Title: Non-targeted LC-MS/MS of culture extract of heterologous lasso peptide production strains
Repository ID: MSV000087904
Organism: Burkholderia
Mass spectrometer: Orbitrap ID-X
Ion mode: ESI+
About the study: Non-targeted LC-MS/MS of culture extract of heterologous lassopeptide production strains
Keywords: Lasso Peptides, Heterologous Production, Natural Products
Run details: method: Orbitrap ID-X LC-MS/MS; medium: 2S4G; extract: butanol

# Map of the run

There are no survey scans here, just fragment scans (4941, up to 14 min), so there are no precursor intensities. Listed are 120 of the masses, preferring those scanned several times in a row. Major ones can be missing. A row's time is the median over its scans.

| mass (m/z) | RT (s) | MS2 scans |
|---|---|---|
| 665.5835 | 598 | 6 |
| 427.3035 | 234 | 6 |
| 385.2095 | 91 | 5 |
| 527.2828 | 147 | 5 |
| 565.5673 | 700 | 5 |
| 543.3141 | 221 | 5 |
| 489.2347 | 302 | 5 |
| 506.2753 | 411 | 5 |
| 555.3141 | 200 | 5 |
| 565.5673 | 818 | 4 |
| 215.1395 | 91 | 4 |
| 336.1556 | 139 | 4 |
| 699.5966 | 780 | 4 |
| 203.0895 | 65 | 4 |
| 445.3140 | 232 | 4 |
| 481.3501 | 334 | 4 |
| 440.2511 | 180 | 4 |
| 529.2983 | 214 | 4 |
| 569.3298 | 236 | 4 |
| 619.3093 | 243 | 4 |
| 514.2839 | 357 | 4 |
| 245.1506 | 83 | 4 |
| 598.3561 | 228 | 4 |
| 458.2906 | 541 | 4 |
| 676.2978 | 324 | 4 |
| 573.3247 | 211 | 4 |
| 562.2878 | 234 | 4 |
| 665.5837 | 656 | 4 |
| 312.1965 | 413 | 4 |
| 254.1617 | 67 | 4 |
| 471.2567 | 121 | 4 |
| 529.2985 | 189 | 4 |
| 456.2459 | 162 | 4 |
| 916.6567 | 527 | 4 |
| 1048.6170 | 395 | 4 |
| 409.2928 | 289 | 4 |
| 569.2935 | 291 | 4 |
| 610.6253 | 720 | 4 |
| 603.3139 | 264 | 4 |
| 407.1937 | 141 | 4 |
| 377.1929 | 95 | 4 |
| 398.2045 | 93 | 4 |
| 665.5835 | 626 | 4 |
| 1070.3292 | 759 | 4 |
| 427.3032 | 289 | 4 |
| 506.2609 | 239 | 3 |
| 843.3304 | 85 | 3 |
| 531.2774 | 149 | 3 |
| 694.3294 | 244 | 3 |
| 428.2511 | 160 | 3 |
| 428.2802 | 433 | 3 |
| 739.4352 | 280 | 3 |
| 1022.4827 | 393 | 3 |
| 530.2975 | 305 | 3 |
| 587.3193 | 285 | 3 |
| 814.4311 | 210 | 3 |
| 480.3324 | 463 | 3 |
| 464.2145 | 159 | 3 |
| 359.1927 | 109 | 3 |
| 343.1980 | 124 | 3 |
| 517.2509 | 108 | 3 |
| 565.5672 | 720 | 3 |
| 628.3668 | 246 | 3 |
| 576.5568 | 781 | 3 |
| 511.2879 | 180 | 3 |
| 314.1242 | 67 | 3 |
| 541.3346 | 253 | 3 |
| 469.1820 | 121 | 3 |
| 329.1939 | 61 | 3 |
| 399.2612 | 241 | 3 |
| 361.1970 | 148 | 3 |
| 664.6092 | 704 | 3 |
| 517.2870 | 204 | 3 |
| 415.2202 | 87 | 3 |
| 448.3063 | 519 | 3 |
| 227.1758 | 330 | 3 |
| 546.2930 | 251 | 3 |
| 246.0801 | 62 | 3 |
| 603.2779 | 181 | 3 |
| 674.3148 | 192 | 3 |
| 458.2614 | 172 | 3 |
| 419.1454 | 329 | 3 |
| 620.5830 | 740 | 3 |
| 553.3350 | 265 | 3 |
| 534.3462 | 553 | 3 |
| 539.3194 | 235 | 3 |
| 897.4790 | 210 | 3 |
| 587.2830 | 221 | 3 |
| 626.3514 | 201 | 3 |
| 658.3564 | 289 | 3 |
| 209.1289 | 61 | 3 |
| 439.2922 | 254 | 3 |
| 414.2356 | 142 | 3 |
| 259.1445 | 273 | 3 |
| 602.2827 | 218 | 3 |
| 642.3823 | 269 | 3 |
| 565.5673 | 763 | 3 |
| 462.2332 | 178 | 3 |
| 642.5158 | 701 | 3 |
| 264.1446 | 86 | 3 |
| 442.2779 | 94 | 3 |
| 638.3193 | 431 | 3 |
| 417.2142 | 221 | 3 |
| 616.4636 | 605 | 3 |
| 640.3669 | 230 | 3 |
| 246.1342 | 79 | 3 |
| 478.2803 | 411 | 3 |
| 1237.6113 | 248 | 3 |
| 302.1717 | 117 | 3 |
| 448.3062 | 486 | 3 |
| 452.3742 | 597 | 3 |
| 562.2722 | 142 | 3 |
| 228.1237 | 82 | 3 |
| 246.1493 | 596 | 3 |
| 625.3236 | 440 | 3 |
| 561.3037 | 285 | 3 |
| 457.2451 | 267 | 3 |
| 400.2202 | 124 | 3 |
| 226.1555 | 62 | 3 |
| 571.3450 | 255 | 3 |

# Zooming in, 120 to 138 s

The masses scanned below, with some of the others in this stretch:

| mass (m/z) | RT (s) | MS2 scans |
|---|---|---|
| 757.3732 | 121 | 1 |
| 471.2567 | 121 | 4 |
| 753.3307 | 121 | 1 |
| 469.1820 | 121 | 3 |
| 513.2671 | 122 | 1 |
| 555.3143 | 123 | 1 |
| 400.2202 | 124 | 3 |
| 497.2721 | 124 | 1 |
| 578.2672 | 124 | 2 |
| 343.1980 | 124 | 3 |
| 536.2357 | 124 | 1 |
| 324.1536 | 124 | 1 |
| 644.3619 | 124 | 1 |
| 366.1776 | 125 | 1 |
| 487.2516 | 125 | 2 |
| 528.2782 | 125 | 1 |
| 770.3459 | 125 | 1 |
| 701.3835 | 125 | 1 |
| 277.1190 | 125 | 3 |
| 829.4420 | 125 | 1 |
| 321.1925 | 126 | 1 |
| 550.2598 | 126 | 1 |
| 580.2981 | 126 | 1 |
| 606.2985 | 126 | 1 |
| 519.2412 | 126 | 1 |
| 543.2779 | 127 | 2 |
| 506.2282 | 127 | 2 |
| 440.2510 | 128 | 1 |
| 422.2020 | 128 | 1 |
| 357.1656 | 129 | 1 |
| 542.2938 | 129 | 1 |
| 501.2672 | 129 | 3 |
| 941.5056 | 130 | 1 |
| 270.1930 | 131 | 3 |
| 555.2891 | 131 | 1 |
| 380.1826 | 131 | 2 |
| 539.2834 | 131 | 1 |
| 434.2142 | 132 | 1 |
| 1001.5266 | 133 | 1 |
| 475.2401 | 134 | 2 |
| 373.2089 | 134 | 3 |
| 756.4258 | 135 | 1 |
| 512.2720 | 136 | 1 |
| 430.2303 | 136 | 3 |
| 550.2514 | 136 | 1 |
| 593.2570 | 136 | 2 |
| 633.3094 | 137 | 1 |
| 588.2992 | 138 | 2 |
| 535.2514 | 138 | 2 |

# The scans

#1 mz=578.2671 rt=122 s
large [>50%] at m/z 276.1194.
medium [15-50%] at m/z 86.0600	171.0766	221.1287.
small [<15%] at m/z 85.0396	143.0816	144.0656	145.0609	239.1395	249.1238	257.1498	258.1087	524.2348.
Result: Ion formula probably C23H40N5O12+. This scan alone may not settle the call. Confidence 0.73.
Assigned peaks:
  276.1194 C10H18N3O6+
  258.1087 C10H16N3O5+
  257.1498 C12H21N2O4+
  249.1238 C13H17N2O3+
  239.1395 C12H19N2O3+
  221.1287 C12H17N2O2+
  171.0766 C7H11N2O3+
  143.0816 C6H11N2O2+
  86.0600 C4H8NO+

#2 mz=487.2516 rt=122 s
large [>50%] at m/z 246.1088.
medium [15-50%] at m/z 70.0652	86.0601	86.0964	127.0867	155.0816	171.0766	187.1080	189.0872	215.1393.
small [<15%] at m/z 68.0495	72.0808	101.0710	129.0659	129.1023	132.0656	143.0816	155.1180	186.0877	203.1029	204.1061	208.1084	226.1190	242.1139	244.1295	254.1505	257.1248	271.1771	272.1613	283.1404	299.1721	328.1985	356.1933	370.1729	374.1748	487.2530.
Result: Likely formula C20H34N6O8 ([M+H]+, ion C20H35N6O8+). Confidence 0.76.
Assigned peaks:
  487.2530 precursor
  356.1933 C15H26N5O5+
  328.1985 C14H26N5O4+
  299.1721 C13H23N4O4+
  246.1088 C9H16N3O5+
  244.1295 C10H18N3O4+
  226.1190 C10H16N3O3+
  215.1393 C10H19N2O3+
  203.1029 C8H15N2O4+
  189.0872 C7H13N2O4+
  187.1080 C8H15N2O3+
  186.0877 C7H12N3O3+
  171.0766 C7H11N2O3+
  155.0816 C7H11N2O2+
  143.0816 C6H11N2O2+
  132.0656 C5H10NO3+
  129.1023 C6H13N2O+
  127.0867 C6H11N2O+
  86.0964 C5H12N+
  86.0601 C4H8NO+
  72.0808 C4H10N+
  70.0652 C4H8N+

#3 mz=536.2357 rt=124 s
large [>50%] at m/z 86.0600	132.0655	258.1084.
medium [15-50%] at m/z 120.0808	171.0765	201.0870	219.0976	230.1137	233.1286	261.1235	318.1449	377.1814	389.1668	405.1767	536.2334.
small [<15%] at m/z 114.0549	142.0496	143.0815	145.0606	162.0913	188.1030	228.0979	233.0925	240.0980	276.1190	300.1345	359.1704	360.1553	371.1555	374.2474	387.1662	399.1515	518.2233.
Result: Likely formula C24H33N5O9 ([M+H]+, ion C24H34N5O9+). Confidence 1.00.
Assigned peaks:
  536.2334 precursor
  405.1767 C19H25N4O6+
  389.1668 C15H25N4O8+
  371.1555 C15H23N4O7+
  360.1553 C18H22N3O5+
  318.1449 C16H20N3O4+
  300.1345 C16H18N3O3+
  276.1190 C10H18N3O6+
  261.1235 C14H17N2O3+
  258.1084 C10H16N3O5+
  240.0980 C10H14N3O4+
  233.1286 C13H17N2O2+
  230.1137 C9H16N3O4+
  219.0976 C8H15N2O5+
  201.0870 C8H13N2O4+
  188.1030 C7H14N3O3+
  171.0765 C7H11N2O3+
  162.0913 C10H12NO+
  145.0606 C5H9N2O3+
  143.0815 C6H11N2O2+
  132.0655 C5H10NO3+
  120.0808 C8H10N+
  114.0549 C5H8NO2+
  86.0600 C4H8NO+
Chance of each structure for C24H33N5O9 [M+H]+:
  NC(Cc1ccccc1)C(=O)N1CC(O)CC1C(=O)NCC(=O)NC(CO)C(=O)N1CC(O)CC1C(=O)O (in silico) (18%)
  none of these (82%)

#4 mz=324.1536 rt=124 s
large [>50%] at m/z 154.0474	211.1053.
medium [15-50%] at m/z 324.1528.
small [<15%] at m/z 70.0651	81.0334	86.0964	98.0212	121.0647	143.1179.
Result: Likely formula C13H23N3O5 ([M+Na]+, ion C13H23N3NaO5+). Confidence 0.97.
Assigned peaks:
  324.1528 precursor
  211.1053 C8H16N2NaO3+
  154.0474 C5H9NNaO3+
  143.1179 C7H15N2O+
  86.0964 C5H12N+
  70.0651 C4H8N+
Chance of each structure for C13H23N3O5 [M+Na]+:
  CC(C)CC(NC(=O)CN)C(=O)N1CC(O)CC1C(=O)O (14%)
  CCC(C)C(NC(=O)CN)C(=O)N1CC(O)CC1C(=O)O (in silico) (5%)
  none of these (81%)

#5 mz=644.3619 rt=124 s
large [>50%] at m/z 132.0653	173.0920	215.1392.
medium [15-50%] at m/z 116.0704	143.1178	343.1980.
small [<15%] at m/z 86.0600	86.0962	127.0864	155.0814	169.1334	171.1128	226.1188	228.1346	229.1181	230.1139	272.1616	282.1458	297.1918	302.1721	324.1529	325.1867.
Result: Low-mass fragments fit 173.0920 C7H13N2O3+, 171.1128 C8H15N2O2+, 143.1178 C7H15N2O+, 132.0653 C5H10NO3+, 127.0864 C6H11N2O+, 116.0704 C5H10NO2+, 86.0962 C5H12N+. No formula scored well. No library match.

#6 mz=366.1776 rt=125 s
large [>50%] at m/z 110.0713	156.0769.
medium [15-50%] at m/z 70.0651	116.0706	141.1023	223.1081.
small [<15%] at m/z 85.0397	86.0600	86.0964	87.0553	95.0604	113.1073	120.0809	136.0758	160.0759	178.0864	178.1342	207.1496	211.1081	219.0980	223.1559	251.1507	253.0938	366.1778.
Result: Ion formula C16H24N5O5+; adduct and structure open. Confidence 0.95.
Assigned peaks:
  366.1778 precursor
  251.1507 C12H19N4O2+
  223.1559 C11H19N4O+
  223.1081 C11H15N2O3+
  219.0980 C8H15N2O5+
  211.1081 C10H15N2O3+
  207.1496 C12H19N2O+
  178.1342 C10H16N3+
  178.0864 C10H12NO2+
  156.0769 C6H10N3O2+
  141.1023 C7H13N2O+
  136.0758 C8H10NO+
  120.0809 C8H10N+
  116.0706 C5H10NO2+
  110.0713 C5H8N3+
  86.0964 C5H12N+
  86.0600 C4H8NO+
  85.0397 C3H5N2O+
  70.0651 C4H8N+

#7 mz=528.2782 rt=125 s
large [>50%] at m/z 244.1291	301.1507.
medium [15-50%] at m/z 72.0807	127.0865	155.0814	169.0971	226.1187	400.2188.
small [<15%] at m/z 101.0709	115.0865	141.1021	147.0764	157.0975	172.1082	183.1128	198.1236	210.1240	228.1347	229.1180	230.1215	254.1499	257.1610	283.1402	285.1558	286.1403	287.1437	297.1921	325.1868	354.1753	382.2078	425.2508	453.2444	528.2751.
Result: Likely formula C22H37N7O8 ([M+H]+, ion C22H38N7O8+). Confidence 0.97.
Assigned peaks:
  528.2751 precursor
  453.2444 C20H33N6O6+ loss of C2H5NO2
  400.2188 C17H30N5O6+
  301.1507 C12H21N4O5+
  285.1558 C12H21N4O4+
  283.1402 C12H19N4O4+
  244.1291 C10H18N3O4+
  229.1180 C10H17N2O4+
  226.1187 C10H16N3O3+
  198.1236 C9H16N3O2+
  183.1128 C9H15N2O2+
  169.0971 C8H13N2O2+
  155.0814 C7H11N2O2+
  147.0764 C5H11N2O3+
  141.1021 C7H13N2O+
  127.0865 C6H11N2O+
  72.0807 C4H10N+

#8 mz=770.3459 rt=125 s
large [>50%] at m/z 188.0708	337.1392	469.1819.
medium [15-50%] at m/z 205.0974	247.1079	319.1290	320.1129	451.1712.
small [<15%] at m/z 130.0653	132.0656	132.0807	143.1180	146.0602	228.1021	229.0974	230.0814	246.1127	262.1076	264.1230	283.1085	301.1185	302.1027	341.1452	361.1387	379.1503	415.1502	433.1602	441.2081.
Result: Low-mass fragments fit 132.0656 C5H10NO3+, 130.0653 C9H8N+. No formula scored well. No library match.

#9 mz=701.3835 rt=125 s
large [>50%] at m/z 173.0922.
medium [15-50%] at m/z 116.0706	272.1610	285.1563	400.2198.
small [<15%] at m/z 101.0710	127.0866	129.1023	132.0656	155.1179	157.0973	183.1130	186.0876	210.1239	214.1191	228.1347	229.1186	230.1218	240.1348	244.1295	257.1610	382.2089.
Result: Ion formula probably C30H53N8O11+. This ion alone may not settle the call. Confidence 0.59.
Assigned peaks:
  400.2198 C17H30N5O6+
  382.2089 C17H28N5O5+
  257.1610 C11H21N4O3+
  244.1295 C10H18N3O4+
  229.1186 C10H17N2O4+
  228.1347 C10H18N3O3+
  183.1130 C9H15N2O2+
  173.0922 C7H13N2O3+
  132.0656 C5H10NO3+
  116.0706 C5H10NO2+

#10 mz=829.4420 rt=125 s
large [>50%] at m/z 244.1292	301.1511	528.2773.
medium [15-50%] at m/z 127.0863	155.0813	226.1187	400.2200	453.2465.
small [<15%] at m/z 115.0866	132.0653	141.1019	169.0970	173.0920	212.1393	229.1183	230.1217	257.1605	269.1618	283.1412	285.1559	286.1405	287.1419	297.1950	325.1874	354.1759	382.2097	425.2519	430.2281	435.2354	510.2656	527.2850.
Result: Low-mass fragments fit 169.0970 C8H13N2O2+, 155.0813 C7H11N2O2+, 132.0653 C5H10NO3+, 127.0863 C6H11N2O+. No formula scored well. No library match.

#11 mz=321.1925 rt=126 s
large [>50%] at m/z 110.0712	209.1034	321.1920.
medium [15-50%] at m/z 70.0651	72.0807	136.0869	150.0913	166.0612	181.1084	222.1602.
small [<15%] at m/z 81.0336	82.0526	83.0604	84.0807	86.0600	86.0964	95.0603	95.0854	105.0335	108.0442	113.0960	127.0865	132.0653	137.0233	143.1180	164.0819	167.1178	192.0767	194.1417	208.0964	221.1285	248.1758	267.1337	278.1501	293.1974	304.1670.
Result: Ion formula C16H25N4O3+; adduct and structure open. Confidence 0.93. Likely class: Carboxylic acids and derivatives.
Assigned peaks:
  321.1920 precursor
  293.1974 C15H25N4O2+ loss of CO
  278.1501 C14H20N3O3+ loss of C2H5N
  248.1758 C14H22N3O+ loss of C2H3NO2
  222.1602 C12H20N3O+ loss of C4H5NO2
  221.1285 C12H17N2O2+
  209.1034 C9H13N4O2+
  192.0767 C9H10N3O2+
  181.1084 C8H13N4O+
  167.1178 C9H15N2O+
  166.0612 C7H8N3O2+
  164.0819 C8H10N3O+
  150.0913 C9H12NO+
  137.0233 C7H5O3+
  136.0869 C7H10N3+
  127.0865 C6H11N2O+
  113.0960 C7H13O+
  110.0712 C5H8N3+
  108.0442 C6H6NO+
  105.0335 C7H5O+
  95.0854 C7H11+
  95.0603 C5H7N2+
  86.0964 C5H12N+
  86.0600 C4H8NO+
  84.0807 C5H10N+
  72.0807 C4H10N+
  70.0651 C4H8N+

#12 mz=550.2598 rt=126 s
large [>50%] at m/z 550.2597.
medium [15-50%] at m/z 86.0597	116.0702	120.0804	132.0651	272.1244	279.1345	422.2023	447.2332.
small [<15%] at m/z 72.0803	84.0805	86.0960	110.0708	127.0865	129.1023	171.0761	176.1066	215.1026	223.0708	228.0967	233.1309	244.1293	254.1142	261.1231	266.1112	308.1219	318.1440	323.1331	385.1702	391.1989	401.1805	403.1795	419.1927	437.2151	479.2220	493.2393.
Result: Appears at about the same time as scan 7, and the two masses fit one molecule, C22H37N7O8, as [M+H]+ there and [M+Na]+ here. So this ion is probably C22H37N7NaO8+.
Assigned peaks:
  550.2597 precursor
  479.2220 C19H32N6NaO7+ loss of C3H5NO
  447.2332 C19H32N6NaO5+
  419.1927 C20H27N4O6+
  403.1795 C14H28N4NaO8+
  401.1805 C18H26N4NaO5+
  385.1702 C14H26N4NaO7+
  323.1331 C12H20N4NaO5+
  308.1219 C12H19N3NaO5+
  272.1244 C11H18N3O5+
  266.1112 C10H17N3NaO4+
  261.1231 C14H17N2O3+
  244.1293 C10H18N3O4+
  228.0967 C8H11N7Na+
  176.1066 C11H14NO+
  171.0761 C7H11N2O3+
  132.0651 C5H10NO3+
  129.1023 C6H13N2O+
  127.0865 C6H11N2O+
  120.0804 C8H10N+
  116.0702 C5H10NO2+
  110.0708 C5H8N3+
  86.0960 C5H12N+
  86.0597 C4H8NO+
  84.0805 C5H10N+
  72.0803 C4H10N+

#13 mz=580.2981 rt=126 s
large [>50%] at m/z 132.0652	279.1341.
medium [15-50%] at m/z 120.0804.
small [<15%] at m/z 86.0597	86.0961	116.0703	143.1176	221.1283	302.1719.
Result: Low-mass fragments fit 143.1176 C7H15N2O+, 132.0652 C5H10NO3+, 120.0804 C8H10N+, 86.0597 C4H8NO+. Commonly read as 120.0804 (phenylalanine immonium), though other structures fit. Candidate ion formulas, none certain: C27H42N5O9+ 0.08. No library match.

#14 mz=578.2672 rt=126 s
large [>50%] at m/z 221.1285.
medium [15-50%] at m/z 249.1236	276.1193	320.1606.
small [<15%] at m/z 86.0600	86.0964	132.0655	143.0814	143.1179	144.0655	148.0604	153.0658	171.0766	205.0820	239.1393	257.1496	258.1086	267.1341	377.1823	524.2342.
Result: Likely formula C23H39N5O12 ([M+H]+, ion C23H40N5O12+). This scan alone may not settle the call. Confidence 0.73.
Assigned peaks:
  524.2342 C23H34N5O9+ loss of 3 H2O
  320.1606 C16H22N3O4+
  276.1193 C10H18N3O6+
  257.1496 C12H21N2O4+
  249.1236 C13H17N2O3+
  239.1393 C12H19N2O3+
  221.1285 C12H17N2O2+
  205.0820 C7H13N2O5+
  171.0766 C7H11N2O3+
  148.0604 C5H10NO4+
  86.0600 C4H8NO+

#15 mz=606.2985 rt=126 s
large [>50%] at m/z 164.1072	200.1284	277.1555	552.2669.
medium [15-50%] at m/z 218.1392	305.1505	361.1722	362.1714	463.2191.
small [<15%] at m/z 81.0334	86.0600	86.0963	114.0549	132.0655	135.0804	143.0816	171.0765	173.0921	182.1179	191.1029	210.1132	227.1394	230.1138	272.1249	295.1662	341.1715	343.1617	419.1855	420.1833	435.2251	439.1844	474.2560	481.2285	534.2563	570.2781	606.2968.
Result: Precursor loses 3 H2O to 552.2669. Low-mass fragments fit 173.0921 C7H13N2O3+, 171.0765 C7H11N2O3+, 164.1072 C10H14NO+, 132.0655 C5H10NO3+, 114.0549 C5H8NO2+, 86.0600 C4H8NO+, 81.0334 C5H5O+. Candidate ion formulas, none certain: C25H44N5O12+ 0.13. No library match.

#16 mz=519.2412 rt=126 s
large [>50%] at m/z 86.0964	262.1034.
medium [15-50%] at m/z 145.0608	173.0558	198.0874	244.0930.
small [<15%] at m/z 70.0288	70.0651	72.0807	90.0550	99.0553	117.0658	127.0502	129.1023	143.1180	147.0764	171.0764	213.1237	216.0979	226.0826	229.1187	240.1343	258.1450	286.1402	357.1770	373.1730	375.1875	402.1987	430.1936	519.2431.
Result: Likely formula C20H34N6O10 ([M+H]+, ion C20H35N6O10+). Confidence 0.97.
Assigned peaks:
  519.2431 precursor
  430.1936 C17H28N5O8+ loss of C3H7NO2
  375.1875 C15H27N4O7+
  286.1402 C12H20N3O5+
  262.1034 C9H16N3O6+
  258.1450 C11H20N3O4+
  244.0930 C9H14N3O5+
  229.1187 C10H17N2O4+
  226.0826 C9H12N3O4+
  216.0979 C8H14N3O4+
  213.1237 C10H17N2O3+
  198.0874 C8H12N3O3+
  173.0558 C6H9N2O4+
  147.0764 C5H11N2O3+
  145.0608 C5H9N2O3+
  143.1180 C7H15N2O+
  127.0502 C5H7N2O2+
  117.0658 C4H9N2O2+
  90.0550 C3H8NO2+
  86.0964 C5H12N+
  72.0807 C4H10N+
  70.0288 C3H4NO+

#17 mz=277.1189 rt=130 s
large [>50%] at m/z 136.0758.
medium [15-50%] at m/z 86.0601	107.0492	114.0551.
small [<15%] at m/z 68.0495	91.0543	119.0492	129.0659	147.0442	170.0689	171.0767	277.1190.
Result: Ion formula C14H17N2O4+; adduct and structure open. Confidence 0.98.
Assigned peaks:
  277.1190 precursor
  171.0767 C7H11N2O3+
  147.0442 C9H7O2+
  136.0758 C8H10NO+
  119.0492 C8H7O+
  114.0551 C5H8NO2+
  107.0492 C7H7O+
  91.0543 C7H7+
  86.0601 C4H8NO+
  68.0495 C4H6N+

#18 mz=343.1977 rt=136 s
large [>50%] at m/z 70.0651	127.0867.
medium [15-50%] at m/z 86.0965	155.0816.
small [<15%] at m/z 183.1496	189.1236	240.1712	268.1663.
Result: Likely formula C15H26N4O5 ([M+H]+, ion C15H27N4O5+). Confidence 0.99.
Assigned peaks:
  183.1496 C10H19N2O+
  155.0816 C7H11N2O2+
  127.0867 C6H11N2O+
  86.0965 C5H12N+
  70.0651 C4H8N+

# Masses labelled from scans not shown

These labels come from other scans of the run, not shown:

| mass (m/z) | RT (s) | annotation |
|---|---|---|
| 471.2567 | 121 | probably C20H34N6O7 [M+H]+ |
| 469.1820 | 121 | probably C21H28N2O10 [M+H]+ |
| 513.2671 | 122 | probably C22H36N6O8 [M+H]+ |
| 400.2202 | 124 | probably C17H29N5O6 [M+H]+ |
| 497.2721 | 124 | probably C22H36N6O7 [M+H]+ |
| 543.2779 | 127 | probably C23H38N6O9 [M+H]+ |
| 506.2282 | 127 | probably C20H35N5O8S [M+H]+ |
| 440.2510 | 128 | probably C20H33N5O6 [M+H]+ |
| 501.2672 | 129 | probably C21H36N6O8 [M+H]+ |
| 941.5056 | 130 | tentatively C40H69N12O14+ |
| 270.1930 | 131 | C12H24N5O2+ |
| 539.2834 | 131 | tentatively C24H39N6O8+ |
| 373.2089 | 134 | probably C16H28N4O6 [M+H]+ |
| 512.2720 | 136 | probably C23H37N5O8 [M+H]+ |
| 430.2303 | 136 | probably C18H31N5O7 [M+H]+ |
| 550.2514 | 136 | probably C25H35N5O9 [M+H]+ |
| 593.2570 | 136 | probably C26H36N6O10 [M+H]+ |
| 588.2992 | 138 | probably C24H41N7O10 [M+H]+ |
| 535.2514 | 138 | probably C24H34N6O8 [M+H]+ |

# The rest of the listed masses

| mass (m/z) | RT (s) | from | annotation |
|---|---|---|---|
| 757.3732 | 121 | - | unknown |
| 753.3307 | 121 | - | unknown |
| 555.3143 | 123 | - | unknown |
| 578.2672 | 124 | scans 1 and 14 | probably C23H39N5O12 [M+H]+ |
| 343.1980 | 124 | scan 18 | probably C15H26N4O5 [M+H]+ |
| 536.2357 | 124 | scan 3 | probably C24H33N5O9 [M+H]+ |
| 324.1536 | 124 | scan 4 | probably C13H23N3O5 [M+Na]+ |
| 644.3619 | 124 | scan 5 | unknown |
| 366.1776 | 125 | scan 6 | C16H24N5O5+ |
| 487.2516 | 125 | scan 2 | probably C20H34N6O8 [M+H]+ |
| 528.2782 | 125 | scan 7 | probably C22H37N7O8 [M+H]+ |
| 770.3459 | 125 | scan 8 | unknown |
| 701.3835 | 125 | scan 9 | tentatively C30H53N8O11+ |
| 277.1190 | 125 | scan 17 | C14H17N2O4+ |
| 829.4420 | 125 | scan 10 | unknown |
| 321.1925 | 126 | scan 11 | C16H25N4O3+ |
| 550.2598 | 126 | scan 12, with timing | probably [M+Na]+ of the molecule that gives 528.2782 (C22H37N7O8) |
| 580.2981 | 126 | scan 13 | unknown |
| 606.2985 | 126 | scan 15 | unknown |
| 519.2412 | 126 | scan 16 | probably C20H34N6O10 [M+H]+ |
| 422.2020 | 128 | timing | probably [M+Na]+ of the molecule that gives 400.2202 (C17H29N5O6) |
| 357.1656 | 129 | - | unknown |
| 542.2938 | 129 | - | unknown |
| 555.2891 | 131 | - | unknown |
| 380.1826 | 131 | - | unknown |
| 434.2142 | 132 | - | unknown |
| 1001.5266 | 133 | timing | probably [2M+H]+ of the molecule that gives 501.2672 (C21H36N6O8) |
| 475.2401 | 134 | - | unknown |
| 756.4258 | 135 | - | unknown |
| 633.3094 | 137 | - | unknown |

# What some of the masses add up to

- At 124 s, 2 masses probably come from one molecule, C17H29N5O6: 400.2202 [M+H]+ and 422.2020 [M+Na]+.
- At 125 s, 2 masses probably come from one molecule, C22H37N7O8: 528.2782 [M+H]+ and 550.2598 [M+Na]+.
- At 129 s, 2 masses probably come from one molecule, C21H36N6O8: 501.2672 [M+H]+ and 1001.5266 [2M+H]+.